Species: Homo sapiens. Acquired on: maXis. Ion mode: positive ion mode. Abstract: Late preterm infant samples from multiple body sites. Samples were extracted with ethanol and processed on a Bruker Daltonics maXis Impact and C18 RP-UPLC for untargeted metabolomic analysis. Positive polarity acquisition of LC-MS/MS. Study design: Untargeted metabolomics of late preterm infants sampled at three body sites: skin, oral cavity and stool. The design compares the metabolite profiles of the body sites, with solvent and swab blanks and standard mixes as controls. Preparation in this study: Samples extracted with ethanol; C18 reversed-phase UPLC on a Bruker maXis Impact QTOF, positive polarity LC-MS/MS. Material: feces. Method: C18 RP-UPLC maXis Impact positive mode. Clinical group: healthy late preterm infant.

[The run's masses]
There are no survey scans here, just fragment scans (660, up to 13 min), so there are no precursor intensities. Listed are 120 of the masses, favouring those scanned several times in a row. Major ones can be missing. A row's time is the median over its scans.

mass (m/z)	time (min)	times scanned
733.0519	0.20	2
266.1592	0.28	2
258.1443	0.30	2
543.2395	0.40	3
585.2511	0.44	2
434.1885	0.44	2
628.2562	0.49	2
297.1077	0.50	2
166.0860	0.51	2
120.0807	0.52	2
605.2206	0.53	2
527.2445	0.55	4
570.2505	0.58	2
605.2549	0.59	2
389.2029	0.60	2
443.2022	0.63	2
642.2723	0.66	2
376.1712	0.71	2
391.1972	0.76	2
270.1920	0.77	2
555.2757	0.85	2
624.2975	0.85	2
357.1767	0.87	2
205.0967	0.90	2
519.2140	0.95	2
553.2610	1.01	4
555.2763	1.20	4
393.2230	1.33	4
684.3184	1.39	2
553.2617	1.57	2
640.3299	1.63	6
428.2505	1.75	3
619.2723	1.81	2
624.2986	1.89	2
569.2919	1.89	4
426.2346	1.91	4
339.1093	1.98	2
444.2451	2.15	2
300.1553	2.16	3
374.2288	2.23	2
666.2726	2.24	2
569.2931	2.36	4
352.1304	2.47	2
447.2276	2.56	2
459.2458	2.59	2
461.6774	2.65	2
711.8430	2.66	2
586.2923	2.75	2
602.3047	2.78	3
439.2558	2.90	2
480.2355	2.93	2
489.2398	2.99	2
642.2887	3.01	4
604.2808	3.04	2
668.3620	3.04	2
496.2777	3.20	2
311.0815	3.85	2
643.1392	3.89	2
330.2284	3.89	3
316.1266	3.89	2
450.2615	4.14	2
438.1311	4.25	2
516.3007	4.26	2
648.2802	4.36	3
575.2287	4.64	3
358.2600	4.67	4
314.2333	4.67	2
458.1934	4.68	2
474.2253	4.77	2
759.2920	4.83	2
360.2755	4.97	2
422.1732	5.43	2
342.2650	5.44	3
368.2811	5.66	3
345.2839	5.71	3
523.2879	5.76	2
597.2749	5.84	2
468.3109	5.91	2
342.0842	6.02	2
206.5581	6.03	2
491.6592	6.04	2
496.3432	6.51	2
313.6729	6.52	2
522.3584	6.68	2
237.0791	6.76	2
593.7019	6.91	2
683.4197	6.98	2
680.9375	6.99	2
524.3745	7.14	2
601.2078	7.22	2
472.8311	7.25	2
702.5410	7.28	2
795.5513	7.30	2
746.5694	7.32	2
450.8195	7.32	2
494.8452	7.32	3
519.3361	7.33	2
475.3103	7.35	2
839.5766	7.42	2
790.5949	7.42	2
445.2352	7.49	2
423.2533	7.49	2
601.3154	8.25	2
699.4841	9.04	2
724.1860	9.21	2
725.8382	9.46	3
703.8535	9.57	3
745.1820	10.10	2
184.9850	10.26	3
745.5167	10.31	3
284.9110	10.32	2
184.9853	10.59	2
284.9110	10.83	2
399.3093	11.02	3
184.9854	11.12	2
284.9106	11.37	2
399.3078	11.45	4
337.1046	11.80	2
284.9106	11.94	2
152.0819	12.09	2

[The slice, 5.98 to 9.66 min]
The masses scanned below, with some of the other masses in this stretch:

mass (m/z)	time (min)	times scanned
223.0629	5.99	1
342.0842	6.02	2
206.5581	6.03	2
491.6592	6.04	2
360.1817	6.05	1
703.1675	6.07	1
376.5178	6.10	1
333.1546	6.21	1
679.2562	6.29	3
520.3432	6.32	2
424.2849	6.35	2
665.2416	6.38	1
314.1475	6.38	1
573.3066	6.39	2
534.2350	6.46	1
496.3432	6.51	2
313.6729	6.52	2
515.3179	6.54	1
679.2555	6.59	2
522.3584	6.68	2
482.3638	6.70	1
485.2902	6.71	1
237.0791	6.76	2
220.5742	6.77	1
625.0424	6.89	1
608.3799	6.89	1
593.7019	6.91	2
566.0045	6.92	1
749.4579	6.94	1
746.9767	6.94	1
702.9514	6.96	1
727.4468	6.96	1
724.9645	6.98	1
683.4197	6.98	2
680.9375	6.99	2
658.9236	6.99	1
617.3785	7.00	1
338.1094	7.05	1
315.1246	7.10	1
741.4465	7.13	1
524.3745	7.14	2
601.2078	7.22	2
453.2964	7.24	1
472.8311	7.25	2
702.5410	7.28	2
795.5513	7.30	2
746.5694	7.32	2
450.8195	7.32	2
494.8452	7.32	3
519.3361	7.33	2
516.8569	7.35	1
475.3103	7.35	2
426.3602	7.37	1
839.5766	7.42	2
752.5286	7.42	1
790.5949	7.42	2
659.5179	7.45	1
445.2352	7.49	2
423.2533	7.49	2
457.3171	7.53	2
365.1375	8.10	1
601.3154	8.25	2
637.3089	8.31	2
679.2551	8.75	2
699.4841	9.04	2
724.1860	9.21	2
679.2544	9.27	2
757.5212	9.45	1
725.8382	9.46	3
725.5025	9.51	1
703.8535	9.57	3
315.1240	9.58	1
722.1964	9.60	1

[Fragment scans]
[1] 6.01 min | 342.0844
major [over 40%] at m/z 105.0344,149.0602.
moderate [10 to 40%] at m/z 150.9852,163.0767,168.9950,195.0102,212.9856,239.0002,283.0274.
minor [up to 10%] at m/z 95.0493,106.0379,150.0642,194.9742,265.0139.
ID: Candidate ion formulas, none certain: C13H17N3O6P+ 0.10. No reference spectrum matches.

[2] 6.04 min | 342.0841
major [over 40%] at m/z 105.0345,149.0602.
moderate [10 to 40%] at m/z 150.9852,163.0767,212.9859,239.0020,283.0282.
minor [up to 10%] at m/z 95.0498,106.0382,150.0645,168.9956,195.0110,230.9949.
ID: Probably not a sample metabolite as such: calcium adduct ion, CaC17H19N2OCl+. Estimated probability 0.55.

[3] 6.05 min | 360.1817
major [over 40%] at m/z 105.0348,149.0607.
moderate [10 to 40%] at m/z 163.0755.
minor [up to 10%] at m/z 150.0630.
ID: Tentative composition C20H26NO5+. Estimated probability 0.53.
Fragment ions: 105.0348 C7H5O+; 149.0607 C9H9O2+; 163.0755 C10H11O2+

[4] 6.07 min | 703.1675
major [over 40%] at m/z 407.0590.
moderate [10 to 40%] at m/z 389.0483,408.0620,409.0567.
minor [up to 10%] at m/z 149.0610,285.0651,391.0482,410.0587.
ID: Candidate ion formulas, none certain: C28H35N2O17S+ 0.17. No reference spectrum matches.

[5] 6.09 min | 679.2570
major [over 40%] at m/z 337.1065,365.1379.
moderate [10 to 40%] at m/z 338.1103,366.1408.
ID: Candidate ion formulas, none certain: C33H43O15+ 0.22; C28H43N2O17+ 0.10; C31H44NaO15+ 0.09. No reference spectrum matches.

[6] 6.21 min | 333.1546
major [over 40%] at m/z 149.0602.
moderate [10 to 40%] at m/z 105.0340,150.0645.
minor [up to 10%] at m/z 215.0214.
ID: Tentatively Diethylene glycol dibenzoate, O=C(OCCOCCOC(=O)c1ccccc1)c1ccccc1 (C18H18O5, [M+NH4]+). What was isolated is the M+1 isotope of that ion. Estimated probability 0.68.

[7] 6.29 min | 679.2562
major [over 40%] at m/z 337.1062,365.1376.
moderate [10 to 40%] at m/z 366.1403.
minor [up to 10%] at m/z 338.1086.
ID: Likely formula C19H20O5 ([2M+Na]+, ion C38H40NaO10+). This ion alone may not settle the call. Estimated probability 0.79.

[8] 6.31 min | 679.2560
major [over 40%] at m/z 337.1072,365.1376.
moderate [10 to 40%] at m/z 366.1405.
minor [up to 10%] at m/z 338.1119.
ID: Tentatively 2-(2-benzoyloxyethoxy)ethyl 4-methylbenzoate, Cc1ccc(C(=O)OCCOCCOC(=O)c2ccccc2)cc1 (C19H20O5, [2M+Na]+). Estimated probability 0.50. Class: Benzene and substituted derivatives. This ion alone may not settle the call.

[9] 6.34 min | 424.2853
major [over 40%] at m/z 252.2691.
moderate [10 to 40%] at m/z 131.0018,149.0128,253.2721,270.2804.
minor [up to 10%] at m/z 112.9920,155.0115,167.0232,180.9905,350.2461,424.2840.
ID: Probably LPE O-15:1, C20H42NO6P, as [M+H]+. Estimated probability 0.86.
Fragment ions: 180.9905 C4H6O6P+; 252.2691 C17H34N+; 270.2804 C17H36NO+; 350.2461 C17H37NO4P+ (C3H6O2 lost); 424.2840 precursor

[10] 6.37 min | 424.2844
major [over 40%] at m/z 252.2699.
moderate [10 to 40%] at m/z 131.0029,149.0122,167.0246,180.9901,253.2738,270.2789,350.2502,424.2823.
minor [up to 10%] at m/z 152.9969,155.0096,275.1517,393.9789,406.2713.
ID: Probably LPE O-15:1, C20H42NO6P, as [M+H]+. Estimated probability 0.86.
Fragment ions: 152.9969 C3H6O5P+; 155.0096 C3H8O5P+; 180.9901 C4H6O6P+; 252.2699 C17H34N+; 270.2789 C17H36NO+; 350.2502 C17H37NO4P+ (C3H6O2 lost); 406.2713 C20H41NO5P+ (H2O lost); 424.2823 precursor

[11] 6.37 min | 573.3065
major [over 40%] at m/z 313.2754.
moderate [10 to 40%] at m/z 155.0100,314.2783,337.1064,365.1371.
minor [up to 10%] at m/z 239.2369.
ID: Probably LPI 16:0, C25H49O12P, as [M+H]+. Estimated probability 0.88.
Fragment ions: 155.0100 C3H8O5P+; 239.2369 C16H31O+; 313.2754 C19H37O3+

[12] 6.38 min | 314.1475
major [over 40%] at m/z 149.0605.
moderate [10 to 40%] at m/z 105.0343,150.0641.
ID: No confident formula. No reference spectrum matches.

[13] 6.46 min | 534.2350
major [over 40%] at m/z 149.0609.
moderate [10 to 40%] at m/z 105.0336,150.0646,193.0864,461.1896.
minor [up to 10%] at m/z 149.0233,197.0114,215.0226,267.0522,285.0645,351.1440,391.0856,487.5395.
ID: Ion formula C27H36NO10+; adduct and structure open. A better scan would help confirm this. Estimated probability 0.92.
Fragment ions: 105.0336 C7H5O+; 149.0233 C8H5O3+; 149.0609 C9H9O2+; 193.0864 C11H13O3+; 267.0522 C12H11O7+; 351.1440 C18H23O7+

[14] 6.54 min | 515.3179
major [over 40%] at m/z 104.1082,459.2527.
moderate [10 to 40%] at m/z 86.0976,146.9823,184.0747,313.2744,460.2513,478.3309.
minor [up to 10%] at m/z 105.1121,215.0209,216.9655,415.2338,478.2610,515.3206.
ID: Mass differences fit C4H8 to 459.2527. Fragments with one fitting formula: 104.1082 C5H14NO+, 86.0976 C5H12N+. No confident formula. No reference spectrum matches.

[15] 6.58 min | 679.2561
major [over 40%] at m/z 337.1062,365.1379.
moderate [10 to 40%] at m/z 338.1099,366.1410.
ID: Likely formula C19H20O5 ([2M+Na]+, ion C38H40NaO10+). This ion alone may not settle the call. Estimated probability 0.72.

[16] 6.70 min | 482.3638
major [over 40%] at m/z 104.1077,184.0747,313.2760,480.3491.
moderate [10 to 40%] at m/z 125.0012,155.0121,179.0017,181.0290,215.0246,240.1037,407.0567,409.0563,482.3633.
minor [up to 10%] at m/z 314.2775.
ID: Probably LPC O-16:0, C24H52NO6P, as [M+H]+. Estimated probability 0.71.
Fragment ions: 104.1077 C5H14NO+; 125.0012 C2H6O4P+; 313.2760 C19H37O3+; 482.3633 precursor

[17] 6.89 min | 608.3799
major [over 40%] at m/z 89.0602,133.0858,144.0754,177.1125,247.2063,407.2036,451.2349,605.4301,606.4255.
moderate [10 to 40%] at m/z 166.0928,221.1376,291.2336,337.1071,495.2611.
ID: Tentative composition C26H58NO14+. A better scan would help confirm this. Estimated probability 0.70.
Fragment ions: 89.0602 C4H9O2+; 133.0858 C6H13O3+; 177.1125 C8H17O4+; 221.1376 C10H21O5+; 247.2063 C17H27O+; 291.2336 C19H31O2+

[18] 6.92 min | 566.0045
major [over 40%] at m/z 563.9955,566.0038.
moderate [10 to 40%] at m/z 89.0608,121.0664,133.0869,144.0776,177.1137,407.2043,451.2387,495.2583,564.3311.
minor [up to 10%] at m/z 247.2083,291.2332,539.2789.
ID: Fragments with one fitting formula: 89.0608 C4H9O2+. No confident formula. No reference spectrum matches.

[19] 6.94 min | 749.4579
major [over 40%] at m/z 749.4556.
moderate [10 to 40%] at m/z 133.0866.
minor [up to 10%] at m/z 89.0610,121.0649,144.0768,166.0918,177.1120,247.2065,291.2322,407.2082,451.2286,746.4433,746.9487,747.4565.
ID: Fragments with one fitting formula: 89.0610 C4H9O2+. No confident formula. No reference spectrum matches.

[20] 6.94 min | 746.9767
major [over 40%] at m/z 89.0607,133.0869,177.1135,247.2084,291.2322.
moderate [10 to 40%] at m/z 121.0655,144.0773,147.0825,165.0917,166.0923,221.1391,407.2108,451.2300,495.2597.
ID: Fragments with one fitting formula: 89.0607 C4H9O2+. No confident formula. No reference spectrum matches.

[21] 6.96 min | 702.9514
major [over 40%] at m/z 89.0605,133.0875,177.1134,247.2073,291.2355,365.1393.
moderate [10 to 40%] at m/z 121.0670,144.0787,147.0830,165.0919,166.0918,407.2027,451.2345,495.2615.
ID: Fragments with one fitting formula: 89.0605 C4H9O2+. No confident formula. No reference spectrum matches.

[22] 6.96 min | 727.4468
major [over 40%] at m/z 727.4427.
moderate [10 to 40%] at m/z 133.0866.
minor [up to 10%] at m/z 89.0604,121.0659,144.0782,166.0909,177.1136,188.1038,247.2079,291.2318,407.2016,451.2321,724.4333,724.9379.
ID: Fragments with one fitting formula: 89.0604 C4H9O2+. No confident formula. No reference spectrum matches.

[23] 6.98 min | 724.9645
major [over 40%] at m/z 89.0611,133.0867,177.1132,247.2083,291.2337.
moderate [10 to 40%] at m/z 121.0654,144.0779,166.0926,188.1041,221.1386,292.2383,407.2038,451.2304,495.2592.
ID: Fragments with one fitting formula: 89.0611 C4H9O2+. No confident formula. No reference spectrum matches.

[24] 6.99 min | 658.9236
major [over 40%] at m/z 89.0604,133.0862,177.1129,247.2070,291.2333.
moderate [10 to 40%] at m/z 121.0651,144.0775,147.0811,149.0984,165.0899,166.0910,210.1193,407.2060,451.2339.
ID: Fragments with one fitting formula: 89.0604 C4H9O2+. No confident formula. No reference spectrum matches.

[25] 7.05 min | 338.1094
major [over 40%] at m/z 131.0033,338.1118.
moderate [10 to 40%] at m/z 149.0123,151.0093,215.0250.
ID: Tentative composition C18H18NaO5+. What was isolated is the M+1 isotope of that ion.

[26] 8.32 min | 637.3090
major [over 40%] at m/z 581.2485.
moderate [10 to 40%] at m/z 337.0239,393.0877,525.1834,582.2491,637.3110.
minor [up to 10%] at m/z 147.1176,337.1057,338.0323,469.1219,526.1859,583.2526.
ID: Mass differences fit C4H8 to 581.2485. Candidate ion formulas, none certain: C29H49O15+ 0.42. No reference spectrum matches.

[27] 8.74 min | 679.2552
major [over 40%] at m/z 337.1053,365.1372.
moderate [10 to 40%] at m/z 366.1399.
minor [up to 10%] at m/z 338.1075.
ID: Candidate ion formulas, none certain: C40H39O10+ 0.18. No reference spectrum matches.

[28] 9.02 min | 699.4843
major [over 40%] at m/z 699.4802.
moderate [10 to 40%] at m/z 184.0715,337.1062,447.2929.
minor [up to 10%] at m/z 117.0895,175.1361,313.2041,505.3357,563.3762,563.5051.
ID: Tentatively the lipid PC 30:4 (C38H68NO8P, [M+H]+). What was isolated is the M+1 isotope of that ion. Estimated probability 0.54.

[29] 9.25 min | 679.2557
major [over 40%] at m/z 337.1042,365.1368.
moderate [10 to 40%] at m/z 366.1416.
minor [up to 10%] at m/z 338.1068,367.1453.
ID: Candidate ion formulas, none certain: C40H39O10+ 0.17. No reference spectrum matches.

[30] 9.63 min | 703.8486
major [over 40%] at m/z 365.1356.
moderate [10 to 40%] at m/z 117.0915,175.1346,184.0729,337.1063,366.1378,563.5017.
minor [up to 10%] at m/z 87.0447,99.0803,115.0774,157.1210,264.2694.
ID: Fragments with one fitting formula: 115.0774 C6H11O2+, 87.0447 C4H7O2+. No confident formula. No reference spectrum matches.

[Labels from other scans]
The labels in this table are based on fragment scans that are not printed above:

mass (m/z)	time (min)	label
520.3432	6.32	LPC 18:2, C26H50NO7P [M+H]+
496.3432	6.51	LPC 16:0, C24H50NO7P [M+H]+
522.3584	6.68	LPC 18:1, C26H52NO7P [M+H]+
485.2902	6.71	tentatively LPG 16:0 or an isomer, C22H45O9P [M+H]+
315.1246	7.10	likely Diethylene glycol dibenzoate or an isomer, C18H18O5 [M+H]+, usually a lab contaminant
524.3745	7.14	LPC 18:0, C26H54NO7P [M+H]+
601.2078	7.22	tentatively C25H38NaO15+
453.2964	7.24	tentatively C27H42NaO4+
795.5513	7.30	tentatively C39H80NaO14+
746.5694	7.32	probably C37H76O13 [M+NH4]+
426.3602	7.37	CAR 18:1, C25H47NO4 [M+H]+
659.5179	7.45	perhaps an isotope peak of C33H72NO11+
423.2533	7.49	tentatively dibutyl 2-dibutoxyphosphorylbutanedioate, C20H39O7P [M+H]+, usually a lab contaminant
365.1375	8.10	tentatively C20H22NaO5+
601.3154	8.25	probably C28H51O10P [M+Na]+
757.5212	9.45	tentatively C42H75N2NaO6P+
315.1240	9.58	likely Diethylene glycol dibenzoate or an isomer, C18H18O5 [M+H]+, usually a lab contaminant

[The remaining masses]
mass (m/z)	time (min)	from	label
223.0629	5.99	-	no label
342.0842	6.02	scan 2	probably a calcium adduct ion
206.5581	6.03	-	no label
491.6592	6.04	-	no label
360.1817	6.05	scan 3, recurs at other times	tentatively C20H26NO5+ (perhaps background, or a peak's tail)
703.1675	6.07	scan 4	no label
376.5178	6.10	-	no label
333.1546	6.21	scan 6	perhaps an isotope peak of C18H22NO5+
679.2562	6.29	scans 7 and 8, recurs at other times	tentatively 2-(2-benzoyloxyethoxy)ethyl 4-methylbenzoate, C19H20O5 [2M+Na]+, usually a lab contaminant (perhaps background, or a peak's tail)
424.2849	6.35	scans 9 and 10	likely LPE O-15:1, C20H42NO6P [M+H]+
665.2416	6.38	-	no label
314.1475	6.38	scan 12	no label
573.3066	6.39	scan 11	likely LPI 16:0, C25H49O12P [M+H]+
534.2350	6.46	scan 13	probably C27H36NO10+
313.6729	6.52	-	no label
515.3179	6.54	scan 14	no label
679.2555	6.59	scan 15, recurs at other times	probably C19H20O5 [2M+Na]+ (perhaps background, or a peak's tail)
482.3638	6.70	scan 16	likely LPC O-16:0, C24H52NO6P [M+H]+
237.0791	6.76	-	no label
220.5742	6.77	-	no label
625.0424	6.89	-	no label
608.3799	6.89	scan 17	tentatively C26H58NO14+
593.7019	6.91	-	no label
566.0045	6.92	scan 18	no label
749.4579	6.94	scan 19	no label
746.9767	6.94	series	likely a PEG-type polymer or detergent, in a series 44.026 Da apart in neutral mass
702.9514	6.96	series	likely a PEG-type polymer or detergent, in a series 44.026 Da apart in neutral mass
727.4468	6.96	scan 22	no label
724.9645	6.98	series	likely a PEG-type polymer or detergent, in a series 44.026 Da apart in neutral mass
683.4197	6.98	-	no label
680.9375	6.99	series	likely a PEG-type polymer or detergent, in a series 44.026 Da apart in neutral mass
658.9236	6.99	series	likely a PEG-type polymer or detergent, in a series 44.026 Da apart in neutral mass
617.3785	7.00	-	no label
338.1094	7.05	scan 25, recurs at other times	perhaps an isotope peak of C18H18NaO5+ (perhaps background, or a peak's tail)
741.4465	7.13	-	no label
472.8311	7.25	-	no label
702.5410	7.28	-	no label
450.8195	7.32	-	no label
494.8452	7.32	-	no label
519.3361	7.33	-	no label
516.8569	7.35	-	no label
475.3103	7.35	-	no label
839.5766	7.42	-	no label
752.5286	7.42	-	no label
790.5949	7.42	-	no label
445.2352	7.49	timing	probably [M+Na]+ of the molecule that gives 423.2533 (tentatively dibutyl 2-dibutoxyphosphorylbutanedioate), usually a lab contaminant
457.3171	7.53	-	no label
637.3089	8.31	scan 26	no label
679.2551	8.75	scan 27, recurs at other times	no label (perhaps background, or a peak's tail)
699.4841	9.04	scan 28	perhaps an isotope peak of C38H69NO8P+
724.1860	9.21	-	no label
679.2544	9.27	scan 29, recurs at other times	no label (perhaps background, or a peak's tail)
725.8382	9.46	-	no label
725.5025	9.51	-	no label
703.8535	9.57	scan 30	no label
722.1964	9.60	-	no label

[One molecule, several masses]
- At 7.49 min, 2 masses probably come from one molecule, tentatively dibutyl 2-dibutoxyphosphorylbutanedioate (C20H39O7P), usually a lab contaminant: 423.2533 [M+H]+ and 445.2352 [M+Na]+.